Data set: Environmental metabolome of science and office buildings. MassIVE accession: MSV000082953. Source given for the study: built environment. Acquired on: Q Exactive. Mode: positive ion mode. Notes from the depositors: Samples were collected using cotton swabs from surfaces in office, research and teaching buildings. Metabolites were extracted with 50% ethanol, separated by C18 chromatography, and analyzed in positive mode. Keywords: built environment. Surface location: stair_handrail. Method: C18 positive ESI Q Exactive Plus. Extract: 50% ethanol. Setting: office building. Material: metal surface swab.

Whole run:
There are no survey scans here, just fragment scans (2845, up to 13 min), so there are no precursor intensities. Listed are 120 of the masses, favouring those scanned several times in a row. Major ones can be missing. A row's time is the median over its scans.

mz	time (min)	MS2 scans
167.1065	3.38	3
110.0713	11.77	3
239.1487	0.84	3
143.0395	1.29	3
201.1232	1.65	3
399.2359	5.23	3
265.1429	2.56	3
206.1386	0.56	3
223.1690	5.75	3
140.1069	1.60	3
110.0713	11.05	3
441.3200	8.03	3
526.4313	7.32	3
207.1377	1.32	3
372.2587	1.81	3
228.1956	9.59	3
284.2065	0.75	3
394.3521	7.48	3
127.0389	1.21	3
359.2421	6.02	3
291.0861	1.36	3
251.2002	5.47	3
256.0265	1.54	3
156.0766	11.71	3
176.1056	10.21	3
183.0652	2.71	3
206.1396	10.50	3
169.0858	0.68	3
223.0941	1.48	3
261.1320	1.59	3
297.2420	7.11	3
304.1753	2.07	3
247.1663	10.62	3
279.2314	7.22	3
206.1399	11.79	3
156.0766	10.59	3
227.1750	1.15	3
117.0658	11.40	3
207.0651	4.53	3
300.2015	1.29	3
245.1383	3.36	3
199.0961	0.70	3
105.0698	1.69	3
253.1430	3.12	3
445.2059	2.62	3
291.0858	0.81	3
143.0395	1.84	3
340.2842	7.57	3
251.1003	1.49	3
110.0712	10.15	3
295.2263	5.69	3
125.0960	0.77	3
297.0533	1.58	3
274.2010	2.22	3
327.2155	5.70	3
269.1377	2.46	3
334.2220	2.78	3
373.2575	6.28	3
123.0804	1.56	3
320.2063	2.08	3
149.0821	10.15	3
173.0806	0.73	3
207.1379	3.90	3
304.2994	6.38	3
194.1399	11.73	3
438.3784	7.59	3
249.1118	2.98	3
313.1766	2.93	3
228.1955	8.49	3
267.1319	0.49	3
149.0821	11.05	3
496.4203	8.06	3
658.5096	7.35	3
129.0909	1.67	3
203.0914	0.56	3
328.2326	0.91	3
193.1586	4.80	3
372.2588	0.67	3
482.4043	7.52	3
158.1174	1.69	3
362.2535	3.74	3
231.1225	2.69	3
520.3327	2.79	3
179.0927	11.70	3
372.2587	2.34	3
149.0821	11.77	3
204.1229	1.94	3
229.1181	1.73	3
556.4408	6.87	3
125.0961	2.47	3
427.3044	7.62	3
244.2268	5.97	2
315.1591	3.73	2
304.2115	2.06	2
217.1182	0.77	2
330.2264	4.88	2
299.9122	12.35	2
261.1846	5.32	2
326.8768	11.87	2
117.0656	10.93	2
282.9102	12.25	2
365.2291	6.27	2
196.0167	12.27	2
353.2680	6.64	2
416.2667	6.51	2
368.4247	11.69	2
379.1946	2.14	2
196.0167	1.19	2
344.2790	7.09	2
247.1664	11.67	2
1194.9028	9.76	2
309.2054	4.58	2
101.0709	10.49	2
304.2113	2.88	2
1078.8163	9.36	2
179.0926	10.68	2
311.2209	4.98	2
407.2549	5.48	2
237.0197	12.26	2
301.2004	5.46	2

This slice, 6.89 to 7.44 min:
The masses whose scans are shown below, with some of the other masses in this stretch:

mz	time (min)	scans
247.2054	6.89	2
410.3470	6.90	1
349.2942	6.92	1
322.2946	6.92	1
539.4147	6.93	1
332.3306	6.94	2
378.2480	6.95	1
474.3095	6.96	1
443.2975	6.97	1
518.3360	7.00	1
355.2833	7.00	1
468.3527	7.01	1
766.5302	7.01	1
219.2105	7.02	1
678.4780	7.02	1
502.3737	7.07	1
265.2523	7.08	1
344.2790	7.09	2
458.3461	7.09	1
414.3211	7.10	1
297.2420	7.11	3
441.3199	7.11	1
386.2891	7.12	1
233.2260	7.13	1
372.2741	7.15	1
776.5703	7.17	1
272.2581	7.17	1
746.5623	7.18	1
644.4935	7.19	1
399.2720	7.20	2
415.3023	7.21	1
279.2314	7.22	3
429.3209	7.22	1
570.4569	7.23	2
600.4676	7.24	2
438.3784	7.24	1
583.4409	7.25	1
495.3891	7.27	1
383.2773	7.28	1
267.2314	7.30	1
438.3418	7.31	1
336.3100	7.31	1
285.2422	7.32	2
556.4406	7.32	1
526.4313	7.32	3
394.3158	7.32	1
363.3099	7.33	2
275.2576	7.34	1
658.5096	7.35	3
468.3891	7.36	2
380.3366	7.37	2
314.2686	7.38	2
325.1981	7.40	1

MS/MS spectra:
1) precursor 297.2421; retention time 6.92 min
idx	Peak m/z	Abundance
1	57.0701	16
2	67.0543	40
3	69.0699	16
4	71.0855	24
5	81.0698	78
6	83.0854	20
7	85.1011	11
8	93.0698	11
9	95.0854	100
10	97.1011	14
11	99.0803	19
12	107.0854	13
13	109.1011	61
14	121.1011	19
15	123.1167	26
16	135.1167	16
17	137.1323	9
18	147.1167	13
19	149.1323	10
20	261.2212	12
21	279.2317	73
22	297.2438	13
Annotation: The ion is C18H33O3+. (p = 1.00).
Peaks: m/z 297.2438 precursor | m/z 279.2317 C18H31O2+ (H2O lost) | m/z 261.2212 C18H29O+ (2 H2O lost) | m/z 149.1323 C11H17+ | m/z 147.1167 C11H15+ | m/z 137.1323 C10H17+ | m/z 135.1167 C10H15+ | m/z 123.1167 C9H15+ | m/z 121.1011 C9H13+ | m/z 109.1011 C8H13+ | m/z 107.0854 C8H11+ | m/z 99.0803 C6H11O+ | m/z 97.1011 C7H13+ | m/z 95.0854 C7H11+ | m/z 93.0698 C7H9+ | m/z 85.1011 C6H13+ | m/z 83.0854 C6H11+ | m/z 81.0698 C6H9+ | m/z 71.0855 C5H11+ | m/z 69.0699 C5H9+ | m/z 67.0543 C5H7+ | m/z 57.0701 C4H9+

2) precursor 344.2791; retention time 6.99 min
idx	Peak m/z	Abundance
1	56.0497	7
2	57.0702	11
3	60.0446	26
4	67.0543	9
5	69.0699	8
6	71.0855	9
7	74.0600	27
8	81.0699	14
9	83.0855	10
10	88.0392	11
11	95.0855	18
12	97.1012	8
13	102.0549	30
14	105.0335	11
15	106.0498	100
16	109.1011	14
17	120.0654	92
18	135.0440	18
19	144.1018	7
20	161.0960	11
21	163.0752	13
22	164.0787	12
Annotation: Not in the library, but it fragments like FA 14:1 amide of threonine offset by +16.0313 = +CH4. 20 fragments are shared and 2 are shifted. That gives C19H37NO4 ([M+H]+). The scaffold is a hypothesis.
Peaks: m/z 120.0654 C4H10NO3+ | m/z 109.1011 C8H13+ | m/z 106.0498 C3H8NO3+ | m/z 102.0549 C4H8NO2+ | m/z 97.1012 C7H13+ | m/z 95.0855 C7H11+ | m/z 88.0392 C3H6NO2+ | m/z 83.0855 C6H11+ | m/z 81.0699 C6H9+ | m/z 74.0600 C3H8NO+ | m/z 71.0855 C5H11+ | m/z 69.0699 C5H9+ | m/z 67.0543 C5H7+ | m/z 60.0446 C2H6NO+ | m/z 57.0702 C4H9+ | m/z 56.0497 C3H6N+

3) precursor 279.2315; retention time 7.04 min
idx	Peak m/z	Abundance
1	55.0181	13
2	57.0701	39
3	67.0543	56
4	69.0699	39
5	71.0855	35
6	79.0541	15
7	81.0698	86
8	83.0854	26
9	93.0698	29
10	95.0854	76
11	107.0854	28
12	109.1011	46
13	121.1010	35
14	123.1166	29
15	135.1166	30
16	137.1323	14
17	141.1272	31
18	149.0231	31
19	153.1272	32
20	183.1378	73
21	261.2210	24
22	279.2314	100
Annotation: The ion is C18H31O2+. (p = 1.00). Class: Fatty Acyls.
Peaks: m/z 279.2314 precursor | m/z 261.2210 C18H29O+ (H2O lost) | m/z 183.1378 C11H19O2+ (C7H12 lost) | m/z 153.1272 C10H17O+ | m/z 141.1272 C9H17O+ | m/z 137.1323 C10H17+ | m/z 135.1166 C10H15+ | m/z 123.1166 C9H15+ | m/z 121.1010 C9H13+ | m/z 109.1011 C8H13+ | m/z 107.0854 C8H11+ | m/z 95.0854 C7H11+ | m/z 93.0698 C7H9+ | m/z 83.0854 C6H11+ | m/z 81.0698 C6H9+ | m/z 79.0541 C6H7+ | m/z 71.0855 C5H11+ | m/z 69.0699 C5H9+ | m/z 67.0543 C5H7+ | m/z 57.0701 C4H9+ | m/z 55.0181 C3H3O+

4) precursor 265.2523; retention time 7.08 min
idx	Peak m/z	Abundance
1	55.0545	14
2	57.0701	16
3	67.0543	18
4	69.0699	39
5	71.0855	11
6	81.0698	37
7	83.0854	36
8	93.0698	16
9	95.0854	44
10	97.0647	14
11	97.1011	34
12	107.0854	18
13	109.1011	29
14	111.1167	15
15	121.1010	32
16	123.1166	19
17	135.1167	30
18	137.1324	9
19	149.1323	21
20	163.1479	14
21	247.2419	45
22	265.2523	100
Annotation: The ion is C18H33O+. (p = 1.00). Class: Fatty Acyls.
Peaks: m/z 265.2523 precursor | m/z 247.2419 C18H31+ (H2O lost) | m/z 163.1479 C12H19+ | m/z 149.1323 C11H17+ | m/z 137.1324 C10H17+ | m/z 135.1167 C10H15+ | m/z 123.1166 C9H15+ | m/z 121.1010 C9H13+ | m/z 111.1167 C8H15+ | m/z 109.1011 C8H13+ | m/z 107.0854 C8H11+ | m/z 97.1011 C7H13+ | m/z 97.0647 C6H9O+ | m/z 95.0854 C7H11+ | m/z 93.0698 C7H9+ | m/z 83.0854 C6H11+ | m/z 81.0698 C6H9+ | m/z 71.0855 C5H11+ | m/z 69.0699 C5H9+ | m/z 67.0543 C5H7+ | m/z 57.0701 C4H9+ | m/z 55.0545 C4H7+

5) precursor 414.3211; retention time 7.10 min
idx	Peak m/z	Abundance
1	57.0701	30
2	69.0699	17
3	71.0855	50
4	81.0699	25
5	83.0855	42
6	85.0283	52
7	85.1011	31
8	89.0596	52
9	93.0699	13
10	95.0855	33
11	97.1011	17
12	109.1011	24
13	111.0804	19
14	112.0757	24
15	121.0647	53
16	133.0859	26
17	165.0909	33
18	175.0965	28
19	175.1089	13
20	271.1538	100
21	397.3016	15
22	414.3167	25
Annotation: acylcarnitine; CAR 16:1;O; C23H43NO5; [M+H]+. The places of the oxygens and of any double bond are not determined.
Peaks: m/z 414.3167 precursor | m/z 271.1538 C14H23O5+ | m/z 175.0965 C8H15O4+ | m/z 165.0909 C10H13O2+ | m/z 121.0647 C8H9O+ | m/z 112.0757 C6H10NO+ | m/z 111.0804 C7H11O+ | m/z 109.1011 C8H13+ | m/z 97.1011 C7H13+ | m/z 95.0855 C7H11+ | m/z 93.0699 C7H9+ | m/z 85.1011 C6H13+ | m/z 85.0283 C4H5O2+ | m/z 83.0855 C6H11+ | m/z 81.0699 C6H9+ | m/z 71.0855 C5H11+ | m/z 69.0699 C5H9+ | m/z 57.0701 C4H9+

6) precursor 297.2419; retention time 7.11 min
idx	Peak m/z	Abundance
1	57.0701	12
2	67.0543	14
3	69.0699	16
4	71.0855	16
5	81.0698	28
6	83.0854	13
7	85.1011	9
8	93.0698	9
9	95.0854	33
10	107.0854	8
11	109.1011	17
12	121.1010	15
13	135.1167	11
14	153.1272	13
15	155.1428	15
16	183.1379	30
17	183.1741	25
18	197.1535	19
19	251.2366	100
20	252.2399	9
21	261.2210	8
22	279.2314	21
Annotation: The ion is C18H33O3+. (p = 1.00).
Peaks: m/z 279.2314 C18H31O2+ (H2O lost) | m/z 261.2210 C18H29O+ (2 H2O lost) | m/z 251.2366 C17H31O+ (CH2O2 lost) | m/z 197.1535 C12H21O2+ | m/z 183.1741 C12H23O+ | m/z 183.1379 C11H19O2+ | m/z 155.1428 C10H19O+ | m/z 153.1272 C10H17O+ | m/z 135.1167 C10H15+ | m/z 121.1010 C9H13+ | m/z 109.1011 C8H13+ | m/z 107.0854 C8H11+ | m/z 95.0854 C7H11+ | m/z 93.0698 C7H9+ | m/z 85.1011 C6H13+ | m/z 83.0854 C6H11+ | m/z 81.0698 C6H9+ | m/z 71.0855 C5H11+ | m/z 69.0699 C5H9+ | m/z 67.0543 C5H7+ | m/z 57.0701 C4H9+

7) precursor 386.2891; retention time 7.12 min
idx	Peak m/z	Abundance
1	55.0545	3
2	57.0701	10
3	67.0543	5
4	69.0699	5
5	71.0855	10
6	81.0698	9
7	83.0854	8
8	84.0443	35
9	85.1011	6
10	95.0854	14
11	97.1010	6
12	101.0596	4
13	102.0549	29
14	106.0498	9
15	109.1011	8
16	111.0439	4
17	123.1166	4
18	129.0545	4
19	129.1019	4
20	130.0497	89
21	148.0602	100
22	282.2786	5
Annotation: [M+H]+ of C21H39NO5; probably N-Palmitoyl glutamic acid, CCCCCCCCCCCCCCCC(=O)NC(CCC(=O)O)C(=O)O or a near isomer. (p = 0.88). Class: Carboxylic acids and derivatives.
Peaks: m/z 282.2786 C18H36NO+ | m/z 148.0602 C5H10NO4+ | m/z 130.0497 C5H8NO3+ | m/z 129.0545 C6H9O3+ | m/z 111.0439 C6H7O2+ | m/z 109.1011 C8H13+ | m/z 106.0498 C3H8NO3+ | m/z 102.0549 C4H8NO2+ | m/z 101.0596 C5H9O2+ | m/z 97.1010 C7H13+ | m/z 95.0854 C7H11+ | m/z 85.1011 C6H13+ | m/z 84.0443 C4H6NO+ | m/z 83.0854 C6H11+ | m/z 81.0698 C6H9+ | m/z 71.0855 C5H11+ | m/z 69.0699 C5H9+ | m/z 67.0543 C5H7+ | m/z 57.0701 C4H9+

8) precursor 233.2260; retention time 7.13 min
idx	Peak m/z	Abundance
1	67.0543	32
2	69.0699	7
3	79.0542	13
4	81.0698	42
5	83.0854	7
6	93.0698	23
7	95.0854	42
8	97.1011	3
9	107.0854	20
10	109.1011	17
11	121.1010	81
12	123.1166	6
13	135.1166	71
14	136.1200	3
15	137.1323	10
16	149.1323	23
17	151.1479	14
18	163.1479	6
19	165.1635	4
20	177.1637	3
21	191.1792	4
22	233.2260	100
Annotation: The ion is C17H29+. (p = 1.00).
Peaks: m/z 233.2260 precursor | m/z 191.1792 C14H23+ (C3H6 lost) | m/z 177.1637 C13H21+ (C4H8 lost) | m/z 165.1635 C12H21+ (C5H8 lost) | m/z 163.1479 C12H19+ (C5H10 lost) | m/z 151.1479 C11H19+ (C6H10 lost) | m/z 149.1323 C11H17+ (C6H12 lost) | m/z 137.1323 C10H17+ (C7H12 lost) | m/z 135.1166 C10H15+ (C7H14 lost) | m/z 123.1166 C9H15+ | m/z 121.1010 C9H13+ | m/z 109.1011 C8H13+ | m/z 107.0854 C8H11+ | m/z 97.1011 C7H13+ | m/z 95.0854 C7H11+ | m/z 93.0698 C7H9+ | m/z 83.0854 C6H11+ | m/z 81.0698 C6H9+ | m/z 79.0542 C6H7+ | m/z 69.0699 C5H9+ | m/z 67.0543 C5H7+

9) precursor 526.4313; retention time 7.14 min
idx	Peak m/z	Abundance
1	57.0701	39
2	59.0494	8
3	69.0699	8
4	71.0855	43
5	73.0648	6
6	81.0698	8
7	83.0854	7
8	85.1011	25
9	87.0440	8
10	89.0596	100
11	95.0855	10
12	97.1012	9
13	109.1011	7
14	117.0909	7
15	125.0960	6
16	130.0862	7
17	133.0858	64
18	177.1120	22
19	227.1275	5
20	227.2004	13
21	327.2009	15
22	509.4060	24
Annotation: C27H60NO8+; most likely C27H56O8 as [M+NH4]+. No structure assigned. (p = 0.95). Class: Organooxygen compounds.
Peaks: m/z 509.4060 C27H57O8+ (NH3 lost) | m/z 327.2009 C14H31O8+ | m/z 227.2004 C14H27O2+ | m/z 227.1275 C12H19O4+ | m/z 125.0960 C8H13O+ | m/z 117.0909 C6H13O2+ | m/z 109.1011 C8H13+ | m/z 97.1012 C7H13+ | m/z 95.0855 C7H11+ | m/z 87.0440 C4H7O2+ | m/z 85.1011 C6H13+ | m/z 83.0854 C6H11+ | m/z 81.0698 C6H9+ | m/z 73.0648 C4H9O+ | m/z 71.0855 C5H11+ | m/z 69.0699 C5H9+ | m/z 59.0494 C3H7O+ | m/z 57.0701 C4H9+

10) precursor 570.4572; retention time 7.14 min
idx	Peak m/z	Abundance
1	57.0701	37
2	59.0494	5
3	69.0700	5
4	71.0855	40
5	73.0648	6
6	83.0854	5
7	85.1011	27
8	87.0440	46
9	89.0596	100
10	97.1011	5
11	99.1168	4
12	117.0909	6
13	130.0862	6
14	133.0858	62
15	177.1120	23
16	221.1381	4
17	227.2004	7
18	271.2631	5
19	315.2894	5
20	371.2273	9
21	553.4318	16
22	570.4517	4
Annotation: The ion is C29H64NO9+. (p = 1.00). Class: Organooxygen compounds.
Peaks: m/z 570.4517 precursor | m/z 553.4318 C29H61O9+ (NH3 lost) | m/z 371.2273 C16H35O9+ | m/z 271.2631 C17H35O2+ | m/z 227.2004 C14H27O2+ | m/z 221.1381 C10H21O5+ | m/z 177.1120 C8H17O4+ | m/z 133.0858 C6H13O3+ | m/z 117.0909 C6H13O2+ | m/z 99.1168 C7H15+ | m/z 97.1011 C7H13+ | m/z 89.0596 C4H9O2+ | m/z 87.0440 C4H7O2+ | m/z 85.1011 C6H13+ | m/z 83.0854 C6H11+ | m/z 73.0648 C4H9O+ | m/z 71.0855 C5H11+ | m/z 69.0700 C5H9+ | m/z 59.0494 C3H7O+ | m/z 57.0701 C4H9+

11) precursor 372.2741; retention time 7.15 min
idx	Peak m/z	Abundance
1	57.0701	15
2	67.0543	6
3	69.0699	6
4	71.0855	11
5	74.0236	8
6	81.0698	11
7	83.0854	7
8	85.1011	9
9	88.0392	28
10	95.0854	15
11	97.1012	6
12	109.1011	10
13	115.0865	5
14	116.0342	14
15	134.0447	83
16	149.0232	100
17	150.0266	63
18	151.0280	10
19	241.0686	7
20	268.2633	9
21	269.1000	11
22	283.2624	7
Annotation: [M+H]+ of C20H37NO5; a weak lead is 2-(hexadecanoylamino)butanedioic acid, CCCCCCCCCCCCCCCC(=O)NC(CC(=O)O)C(=O)O or something close to it. (p = 0.52). Class: Carboxylic acids and derivatives.
Peaks: m/z 283.2624 C18H35O2+ (C2H3NO3 lost) | m/z 268.2633 C17H34NO+ | m/z 149.0232 C8H5O3+ | m/z 134.0447 C4H8NO4+ | m/z 116.0342 C4H6NO3+ | m/z 109.1011 C8H13+ | m/z 97.1012 C7H13+ | m/z 95.0854 C7H11+ | m/z 88.0392 C3H6NO2+ | m/z 85.1011 C6H13+ | m/z 83.0854 C6H11+ | m/z 81.0698 C6H9+ | m/z 74.0236 C2H4NO2+ | m/z 71.0855 C5H11+ | m/z 69.0699 C5H9+ | m/z 67.0543 C5H7+ | m/z 57.0701 C4H9+

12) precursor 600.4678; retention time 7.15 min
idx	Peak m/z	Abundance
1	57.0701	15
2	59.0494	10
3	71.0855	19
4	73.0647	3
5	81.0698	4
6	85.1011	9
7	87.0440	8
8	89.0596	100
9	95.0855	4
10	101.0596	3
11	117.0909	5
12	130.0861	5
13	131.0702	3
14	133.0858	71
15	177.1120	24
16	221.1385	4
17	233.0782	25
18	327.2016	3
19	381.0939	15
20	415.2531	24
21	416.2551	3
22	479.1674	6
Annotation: The ion is C30H66NO10+. (p = 1.00). Class: Organooxygen compounds.
Peaks: m/z 415.2531 C18H39O10+ | m/z 221.1385 C10H21O5+ | m/z 177.1120 C8H17O4+ | m/z 133.0858 C6H13O3+ | m/z 117.0909 C6H13O2+ | m/z 95.0855 C7H11+ | m/z 89.0596 C4H9O2+ | m/z 87.0440 C4H7O2+ | m/z 85.1011 C6H13+ | m/z 71.0855 C5H11+ | m/z 59.0494 C3H7O+ | m/z 57.0701 C4H9+

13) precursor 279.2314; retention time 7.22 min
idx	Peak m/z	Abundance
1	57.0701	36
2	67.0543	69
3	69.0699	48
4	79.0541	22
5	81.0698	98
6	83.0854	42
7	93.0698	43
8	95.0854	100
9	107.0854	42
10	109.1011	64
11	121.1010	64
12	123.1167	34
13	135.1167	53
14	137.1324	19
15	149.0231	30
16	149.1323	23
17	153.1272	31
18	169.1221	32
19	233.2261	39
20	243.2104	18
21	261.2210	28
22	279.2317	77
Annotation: The ion is C18H31O2+. (p = 1.00). Class: Fatty Acyls.
Peaks: m/z 279.2317 precursor | m/z 261.2210 C18H29O+ (H2O lost) | m/z 243.2104 C18H27+ (2 H2O lost) | m/z 233.2261 C17H29+ (CH2O2 lost) | m/z 169.1221 C10H17O2+ | m/z 153.1272 C10H17O+ | m/z 149.1323 C11H17+ | m/z 137.1324 C10H17+ | m/z 135.1167 C10H15+ | m/z 123.1167 C9H15+ | m/z 121.1010 C9H13+ | m/z 109.1011 C8H13+ | m/z 107.0854 C8H11+ | m/z 95.0854 C7H11+ | m/z 93.0698 C7H9+ | m/z 83.0854 C6H11+ | m/z 81.0698 C6H9+ | m/z 79.0541 C6H7+ | m/z 69.0699 C5H9+ | m/z 67.0543 C5H7+ | m/z 57.0701 C4H9+

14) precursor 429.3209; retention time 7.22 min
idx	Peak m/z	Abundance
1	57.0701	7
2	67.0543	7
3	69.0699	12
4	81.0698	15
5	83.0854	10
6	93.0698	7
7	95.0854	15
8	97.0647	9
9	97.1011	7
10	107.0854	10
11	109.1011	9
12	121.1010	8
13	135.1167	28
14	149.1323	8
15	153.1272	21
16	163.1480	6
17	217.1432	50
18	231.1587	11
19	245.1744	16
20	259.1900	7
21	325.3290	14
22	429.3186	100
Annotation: C24H45O6+; most likely C24H44O6 as [M+H]+. No structure assigned. (p = 0.98). Class: Fatty Acyls.
Peaks: m/z 429.3186 precursor | m/z 259.1900 C14H27O4+ | m/z 245.1744 C13H25O4+ | m/z 231.1587 C12H23O4+ | m/z 217.1432 C11H21O4+ | m/z 163.1480 C12H19+ | m/z 153.1272 C10H17O+ | m/z 149.1323 C11H17+ | m/z 135.1167 C10H15+ | m/z 121.1010 C9H13+ | m/z 109.1011 C8H13+ | m/z 107.0854 C8H11+ | m/z 97.1011 C7H13+ | m/z 97.0647 C6H9O+ | m/z 95.0854 C7H11+ | m/z 93.0698 C7H9+ | m/z 83.0854 C6H11+ | m/z 81.0698 C6H9+ | m/z 69.0699 C5H9+ | m/z 67.0543 C5H7+ | m/z 57.0701 C4H9+
Structure candidates for C24H44O6 [M+H]+, most likely first: O=C(O)CCCCCCCCCCCCOC(=O)CCCCCCCCCC(=O)O (in silico): 0.10 | something else: 0.90

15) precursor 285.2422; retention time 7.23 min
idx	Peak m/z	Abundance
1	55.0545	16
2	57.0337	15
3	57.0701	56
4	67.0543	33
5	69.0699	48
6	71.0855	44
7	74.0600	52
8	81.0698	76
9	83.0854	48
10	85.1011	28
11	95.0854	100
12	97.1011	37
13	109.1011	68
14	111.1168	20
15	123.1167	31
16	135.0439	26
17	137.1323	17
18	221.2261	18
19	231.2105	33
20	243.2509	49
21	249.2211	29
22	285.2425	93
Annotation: The ion is C17H33O3+. (p = 1.00).
Peaks: m/z 285.2425 precursor | m/z 249.2211 C17H29O+ (2 H2O lost) | m/z 231.2105 C17H27+ (3 H2O lost) | m/z 221.2261 C16H29+ (CH2O2 + H2O lost) | m/z 137.1323 C10H17+ | m/z 123.1167 C9H15+ | m/z 111.1168 C8H15+ | m/z 109.1011 C8H13+ | m/z 97.1011 C7H13+ | m/z 95.0854 C7H11+ | m/z 85.1011 C6H13+ | m/z 83.0854 C6H11+ | m/z 81.0698 C6H9+ | m/z 71.0855 C5H11+ | m/z 69.0699 C5H9+ | m/z 67.0543 C5H7+ | m/z 57.0701 C4H9+ | m/z 57.0337 C3H5O+ | m/z 55.0545 C4H7+
Structure candidates for C17H32O3 [M+H]+, most likely first: 3-dodecyl-4-hydroxy-5-methyloxolan-2-one, CCCCCCCCCCCCC1C(=O)OC(C)C1O: 0.20 | CCCCCCCCCCCC1CC(O)C(C)C(=O)O1 (in silico): 0.05 | something else: 0.75

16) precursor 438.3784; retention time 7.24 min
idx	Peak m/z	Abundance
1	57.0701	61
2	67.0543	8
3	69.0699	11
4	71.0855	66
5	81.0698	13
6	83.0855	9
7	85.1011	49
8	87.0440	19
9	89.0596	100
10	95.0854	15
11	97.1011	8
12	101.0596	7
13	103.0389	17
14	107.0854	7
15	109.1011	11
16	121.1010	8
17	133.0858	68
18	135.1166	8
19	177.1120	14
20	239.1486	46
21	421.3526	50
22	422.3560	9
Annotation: C23H52NO6+; most likely C23H48O6 as [M+NH4]+. No structure assigned. (p = 0.96). Class: Organooxygen compounds.
Peaks: m/z 421.3526 C23H49O6+ (NH3 lost) | m/z 239.1486 C10H23O6+ | m/z 135.1166 C10H15+ | m/z 121.1010 C9H13+ | m/z 109.1011 C8H13+ | m/z 107.0854 C8H11+ | m/z 103.0389 C4H7O3+ | m/z 101.0596 C5H9O2+ | m/z 97.1011 C7H13+ | m/z 95.0854 C7H11+ | m/z 87.0440 C4H7O2+ | m/z 85.1011 C6H13+ | m/z 83.0855 C6H11+ | m/z 81.0698 C6H9+ | m/z 71.0855 C5H11+ | m/z 69.0699 C5H9+ | m/z 67.0543 C5H7+ | m/z 57.0701 C4H9+

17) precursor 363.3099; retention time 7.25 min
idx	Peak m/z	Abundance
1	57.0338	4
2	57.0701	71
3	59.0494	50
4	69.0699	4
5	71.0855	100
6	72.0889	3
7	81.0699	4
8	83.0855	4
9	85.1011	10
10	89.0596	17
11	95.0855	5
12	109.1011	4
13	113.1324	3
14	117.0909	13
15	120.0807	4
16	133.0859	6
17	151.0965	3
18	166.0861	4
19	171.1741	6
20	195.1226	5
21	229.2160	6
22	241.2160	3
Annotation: C20H43O5+; most likely C20H42O5 as [M+H]+. No structure assigned. (p = 0.97). Class: Organooxygen compounds.
Peaks: m/z 229.2160 C14H29O2+ | m/z 195.1226 C8H19O5+ | m/z 171.1741 C11H23O+ | m/z 117.0909 C6H13O2+ | m/z 109.1011 C8H13+ | m/z 95.0855 C7H11+ | m/z 85.1011 C6H13+ | m/z 81.0699 C6H9+ | m/z 71.0855 C5H11+ | m/z 59.0494 C3H7O+ | m/z 57.0701 C4H9+
Structure candidates for C20H42O5 [M+H]+, most likely first: CCCCC(CC)COCC(C)OCC(C)OCC(C)OCC(C)O: 0.17 | CCCCCCCCOCC(C)OCC(C)OCC(C)OCC(C)O: 0.14 | 3,6,9,12-Tetraoxatetracosan-1-ol, CCCCCCCCCCCCOCCOCCOCCOCCO: 0.07 | 2-[2-[2-(2-octoxypropoxy)propoxy]propoxy]propan-1-ol, CCCCCCCCOC(C)COC(C)COC(C)COC(C)CO: 0.04 | CCCCC(CC)COC(C)COC(C)COC(C)COC(C)CO: 0.03 | something else: 0.55

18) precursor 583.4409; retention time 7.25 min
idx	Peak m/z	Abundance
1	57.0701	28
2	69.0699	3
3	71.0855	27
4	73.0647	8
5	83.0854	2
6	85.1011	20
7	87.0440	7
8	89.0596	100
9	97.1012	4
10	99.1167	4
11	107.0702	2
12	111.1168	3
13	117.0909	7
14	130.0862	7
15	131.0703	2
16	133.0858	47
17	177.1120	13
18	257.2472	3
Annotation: [M+H]+ of C30H62O10; probably Polidocanol, CCCCCCCCCCCCOCCOCCOCCOCCOCCOCCOCCOCCOCCO or a near isomer. (p = 0.86). Class: Organooxygen compounds.
Peaks: m/z 177.1120 C8H17O4+ | m/z 133.0858 C6H13O3+ | m/z 117.0909 C6H13O2+ | m/z 97.1012 C7H13+ | m/z 89.0596 C4H9O2+ | m/z 87.0440 C4H7O2+ | m/z 85.1011 C6H13+ | m/z 73.0647 C4H9O+ | m/z 71.0855 C5H11+ | m/z 57.0701 C4H9+

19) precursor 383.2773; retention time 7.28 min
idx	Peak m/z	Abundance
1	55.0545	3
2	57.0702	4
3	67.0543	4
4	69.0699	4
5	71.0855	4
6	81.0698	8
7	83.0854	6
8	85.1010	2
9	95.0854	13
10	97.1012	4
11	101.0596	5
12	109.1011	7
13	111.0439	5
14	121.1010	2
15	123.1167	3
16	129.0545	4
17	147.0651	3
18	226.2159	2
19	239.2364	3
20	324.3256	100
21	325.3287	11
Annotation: Low-mass fragments fit 109.1011 C8H13+, 95.0854 C7H11+, 83.0854 C6H11+, 81.0698 C6H9+.

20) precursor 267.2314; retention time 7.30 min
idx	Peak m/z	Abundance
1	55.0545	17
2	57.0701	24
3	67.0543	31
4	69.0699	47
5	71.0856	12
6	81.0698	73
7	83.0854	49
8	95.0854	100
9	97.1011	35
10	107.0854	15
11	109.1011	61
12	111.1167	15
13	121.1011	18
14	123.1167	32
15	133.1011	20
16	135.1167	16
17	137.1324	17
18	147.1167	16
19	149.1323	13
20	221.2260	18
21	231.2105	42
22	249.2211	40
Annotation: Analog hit: FA 18:2 | [M+H]+ | delta -14.0157 | -CH2. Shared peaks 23, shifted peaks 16. Ion C17H31O2+, neutral C17H30O2. Most simply one CH2 fewer (demethylated form or lower homolog), position undetermined. Treat the relationship as a lead only.
Peaks: m/z 249.2211 C17H29O+ (H2O lost) | m/z 231.2105 C17H27+ (2 H2O lost) | m/z 221.2260 C16H29+ (CH2O2 lost) | m/z 149.1323 C11H17+ | m/z 137.1324 C10H17+ | m/z 135.1167 C10H15+ | m/z 133.1011 C10H13+ | m/z 123.1167 C9H15+ | m/z 121.1011 C9H13+ | m/z 111.1167 C8H15+ | m/z 109.1011 C8H13+ | m/z 107.0854 C8H11+ | m/z 97.1011 C7H13+ | m/z 95.0854 C7H11+ | m/z 83.0854 C6H11+ | m/z 81.0698 C6H9+ | m/z 71.0856 C5H11+ | m/z 69.0699 C5H9+ | m/z 67.0543 C5H7+ | m/z 57.0701 C4H9+ | m/z 55.0545 C4H7+

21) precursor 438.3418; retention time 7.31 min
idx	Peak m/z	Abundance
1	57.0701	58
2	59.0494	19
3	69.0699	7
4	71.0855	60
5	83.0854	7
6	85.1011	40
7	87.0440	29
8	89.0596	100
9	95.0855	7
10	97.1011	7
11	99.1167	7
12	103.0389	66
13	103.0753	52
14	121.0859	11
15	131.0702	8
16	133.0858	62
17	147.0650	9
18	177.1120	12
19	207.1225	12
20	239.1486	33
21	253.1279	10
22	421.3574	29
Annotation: C22H48NO7+; most likely C22H44O7 as [M+NH4]+. No structure assigned. (p = 0.90).
Peaks: m/z 253.1279 C10H21O7+ | m/z 239.1486 C10H23O6+ | m/z 207.1225 C9H19O5+ | m/z 177.1120 C8H17O4+ | m/z 147.0650 C6H11O4+ | m/z 133.0858 C6H13O3+ | m/z 131.0702 C6H11O3+ | m/z 121.0859 C5H13O3+ | m/z 103.0753 C5H11O2+ | m/z 103.0389 C4H7O3+ | m/z 99.1167 C7H15+ | m/z 97.1011 C7H13+ | m/z 95.0855 C7H11+ | m/z 89.0596 C4H9O2+ | m/z 87.0440 C4H7O2+ | m/z 85.1011 C6H13+ | m/z 83.0854 C6H11+ | m/z 71.0855 C5H11+ | m/z 69.0699 C5H9+ | m/z 59.0494 C3H7O+ | m/z 57.0701 C4H9+

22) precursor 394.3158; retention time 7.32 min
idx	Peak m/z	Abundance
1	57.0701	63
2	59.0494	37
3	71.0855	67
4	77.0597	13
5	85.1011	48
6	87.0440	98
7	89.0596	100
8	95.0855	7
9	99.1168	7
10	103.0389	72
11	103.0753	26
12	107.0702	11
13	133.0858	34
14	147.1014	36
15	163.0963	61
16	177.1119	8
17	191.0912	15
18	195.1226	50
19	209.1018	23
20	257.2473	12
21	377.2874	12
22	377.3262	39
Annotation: C20H44NO6+; most likely C20H40O6 as [M+NH4]+. No structure assigned. (p = 0.90).
Peaks: m/z 257.2473 C16H33O2+ | m/z 209.1018 C8H17O6+ | m/z 195.1226 C8H19O5+ | m/z 191.0912 C8H15O5+ | m/z 177.1119 C8H17O4+ | m/z 163.0963 C7H15O4+ | m/z 147.1014 C7H15O3+ | m/z 133.0858 C6H13O3+ | m/z 107.0702 C4H11O3+ | m/z 103.0753 C5H11O2+ | m/z 103.0389 C4H7O3+ | m/z 99.1168 C7H15+ | m/z 95.0855 C7H11+ | m/z 89.0596 C4H9O2+ | m/z 87.0440 C4H7O2+ | m/z 85.1011 C6H13+ | m/z 77.0597 C3H9O2+ | m/z 71.0855 C5H11+ | m/z 59.0494 C3H7O+ | m/z 57.0701 C4H9+
Structure candidates for C20H40O6 [M+NH4]+, most likely first: 2-[2-[2-(2-dodecoxyethoxy)ethoxy]ethoxy]acetic acid, CCCCCCCCCCCCOCCOCCOCCOCC(=O)O: 0.37 | something else: 0.63

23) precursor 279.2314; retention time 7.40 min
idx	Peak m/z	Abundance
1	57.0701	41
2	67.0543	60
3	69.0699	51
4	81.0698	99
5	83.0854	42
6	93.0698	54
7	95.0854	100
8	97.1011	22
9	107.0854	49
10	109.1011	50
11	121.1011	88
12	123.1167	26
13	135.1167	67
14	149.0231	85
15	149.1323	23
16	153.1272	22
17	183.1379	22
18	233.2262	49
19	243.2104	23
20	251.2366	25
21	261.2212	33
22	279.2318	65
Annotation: The ion is C18H31O2+. (p = 1.00). Class: Fatty Acyls.
Peaks: m/z 279.2318 precursor | m/z 261.2212 C18H29O+ (H2O lost) | m/z 251.2366 C17H31O+ (CO lost) | m/z 243.2104 C18H27+ (2 H2O lost) | m/z 233.2262 C17H29+ (CH2O2 lost) | m/z 183.1379 C11H19O2+ (C7H12 lost) | m/z 153.1272 C10H17O+ | m/z 149.1323 C11H17+ | m/z 135.1167 C10H15+ | m/z 123.1167 C9H15+ | m/z 121.1011 C9H13+ | m/z 109.1011 C8H13+ | m/z 107.0854 C8H11+ | m/z 97.1011 C7H13+ | m/z 95.0854 C7H11+ | m/z 93.0698 C7H9+ | m/z 83.0854 C6H11+ | m/z 81.0698 C6H9+ | m/z 69.0699 C5H9+ | m/z 67.0543 C5H7+ | m/z 57.0701 C4H9+

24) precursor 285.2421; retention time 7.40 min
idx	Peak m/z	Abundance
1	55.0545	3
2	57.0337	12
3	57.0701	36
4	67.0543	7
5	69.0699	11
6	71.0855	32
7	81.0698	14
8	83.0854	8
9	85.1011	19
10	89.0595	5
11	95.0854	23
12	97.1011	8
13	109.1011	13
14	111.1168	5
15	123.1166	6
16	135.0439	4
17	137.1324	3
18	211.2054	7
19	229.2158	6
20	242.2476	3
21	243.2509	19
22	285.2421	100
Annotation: MG 14:0, C17H34O4, [M+H-H2O]+ (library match). Branching and the place of the chain on the backbone are not determined. Class: monoacylglycerol.
Peaks: m/z 285.2421 precursor | m/z 229.2158 C14H29O2+ (C3H4O lost) | m/z 211.2054 C14H27O+ (C3H6O2 lost) | m/z 137.1324 C10H17+ | m/z 123.1166 C9H15+ | m/z 111.1168 C8H15+ | m/z 109.1011 C8H13+ | m/z 97.1011 C7H13+ | m/z 95.0854 C7H11+ | m/z 85.1011 C6H13+ | m/z 83.0854 C6H11+ | m/z 81.0698 C6H9+ | m/z 71.0855 C5H11+ | m/z 69.0699 C5H9+ | m/z 67.0543 C5H7+ | m/z 57.0701 C4H9+ | m/z 57.0337 C3H5O+ | m/z 55.0545 C4H7+

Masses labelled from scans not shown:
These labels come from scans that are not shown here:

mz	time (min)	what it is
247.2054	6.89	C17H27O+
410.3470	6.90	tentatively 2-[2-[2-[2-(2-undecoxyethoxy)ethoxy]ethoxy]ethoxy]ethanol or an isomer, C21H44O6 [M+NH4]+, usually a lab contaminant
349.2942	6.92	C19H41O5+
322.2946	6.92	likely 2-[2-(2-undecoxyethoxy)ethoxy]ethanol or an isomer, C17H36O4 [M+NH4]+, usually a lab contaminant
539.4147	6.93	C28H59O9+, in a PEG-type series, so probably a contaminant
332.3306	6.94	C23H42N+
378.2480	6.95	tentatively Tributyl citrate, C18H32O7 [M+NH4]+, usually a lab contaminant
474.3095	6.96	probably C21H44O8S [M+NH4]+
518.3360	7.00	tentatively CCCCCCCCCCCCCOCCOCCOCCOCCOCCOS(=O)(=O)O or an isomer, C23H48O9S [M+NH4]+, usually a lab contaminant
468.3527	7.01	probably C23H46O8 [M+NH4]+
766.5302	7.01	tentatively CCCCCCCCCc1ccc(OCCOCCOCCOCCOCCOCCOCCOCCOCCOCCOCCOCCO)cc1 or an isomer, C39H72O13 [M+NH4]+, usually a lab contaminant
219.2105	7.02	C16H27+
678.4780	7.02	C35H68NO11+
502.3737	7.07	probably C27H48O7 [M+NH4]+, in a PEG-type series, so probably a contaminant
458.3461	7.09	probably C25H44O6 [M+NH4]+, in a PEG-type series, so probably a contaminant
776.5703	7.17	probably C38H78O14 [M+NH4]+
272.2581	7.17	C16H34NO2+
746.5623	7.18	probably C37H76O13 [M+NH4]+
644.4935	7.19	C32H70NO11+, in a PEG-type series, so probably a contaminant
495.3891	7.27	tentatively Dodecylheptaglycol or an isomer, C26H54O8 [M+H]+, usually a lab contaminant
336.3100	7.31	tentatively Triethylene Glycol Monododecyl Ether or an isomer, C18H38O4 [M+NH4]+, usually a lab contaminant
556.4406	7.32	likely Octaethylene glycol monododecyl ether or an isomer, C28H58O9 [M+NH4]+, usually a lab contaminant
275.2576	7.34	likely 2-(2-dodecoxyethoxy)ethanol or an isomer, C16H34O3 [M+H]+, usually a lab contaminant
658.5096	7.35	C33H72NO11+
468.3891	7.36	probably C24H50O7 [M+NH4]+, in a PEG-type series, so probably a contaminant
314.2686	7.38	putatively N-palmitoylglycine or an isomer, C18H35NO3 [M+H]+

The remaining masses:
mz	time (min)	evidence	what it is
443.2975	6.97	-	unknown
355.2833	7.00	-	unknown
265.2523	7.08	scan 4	C18H33O+
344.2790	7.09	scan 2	probably C19H37NO4 [M+H]+
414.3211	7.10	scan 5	CAR 16:1;O, C23H43NO5 [M+H]+, though it lies in a PEG-type series
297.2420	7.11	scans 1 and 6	C18H33O3+
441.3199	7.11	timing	probably [M+H]+ of the molecule that gives 458.3461 (C25H44O6), in a PEG-type series, so probably a contaminant
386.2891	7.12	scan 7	likely N-Palmitoyl glutamic acid or an isomer, C21H39NO5 [M+H]+
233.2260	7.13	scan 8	C17H29+
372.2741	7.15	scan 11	tentatively 2-(hexadecanoylamino)butanedioic acid or an isomer, C20H37NO5 [M+H]+
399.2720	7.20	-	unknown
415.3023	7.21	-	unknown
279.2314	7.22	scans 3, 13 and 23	C18H31O2+
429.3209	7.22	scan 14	probably C24H44O6 [M+H]+
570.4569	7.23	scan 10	C29H64NO9+, in a PEG-type series, so probably a contaminant
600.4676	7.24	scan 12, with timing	probably [M+NH4]+ of the molecule that gives 583.4409 (likely Polidocanol or an isomer), usually a lab contaminant
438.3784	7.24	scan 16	probably C23H48O6 [M+NH4]+, in a PEG-type series, so probably a contaminant
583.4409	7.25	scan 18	likely Polidocanol or an isomer, C30H62O10 [M+H]+, usually a lab contaminant
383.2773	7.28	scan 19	unknown
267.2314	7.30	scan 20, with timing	probably [M+H-2H2O]+ of the molecule that gives 285.2422 (putatively MG 14:0)
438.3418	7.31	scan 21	probably C22H44O7 [M+NH4]+
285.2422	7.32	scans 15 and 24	putatively MG 14:0, C17H34O4 [M+H-H2O]+
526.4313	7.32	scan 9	probably C27H56O8 [M+NH4]+, in a PEG-type series, so probably a contaminant
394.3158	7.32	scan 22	probably C20H40O6 [M+NH4]+
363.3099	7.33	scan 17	probably C20H42O5 [M+H]+
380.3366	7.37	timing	probably [M+NH4]+ of the molecule that gives 363.3099 (C20H42O5)
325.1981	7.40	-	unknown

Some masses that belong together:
- At 7.09 min, 2 masses probably come from one molecule, C25H44O6, in a PEG-type series, so probably a contaminant: 458.3461 [M+NH4]+ and 441.3199 [M+H]+.
- At 7.25 min, 2 masses probably come from one molecule, likely Polidocanol or an isomer (C30H62O10), usually a lab contaminant: 583.4409 [M+H]+ and 600.4676 [M+NH4]+.
- At 7.32 min, 2 masses probably come from one molecule, putatively MG 14:0 (C17H34O4): 285.2422 [M+H-H2O]+ and 267.2314 [M+H-2H2O]+.
- At 7.33 min, 2 masses probably come from one molecule, C20H42O5: 363.3099 [M+H]+ and 380.3366 [M+NH4]+.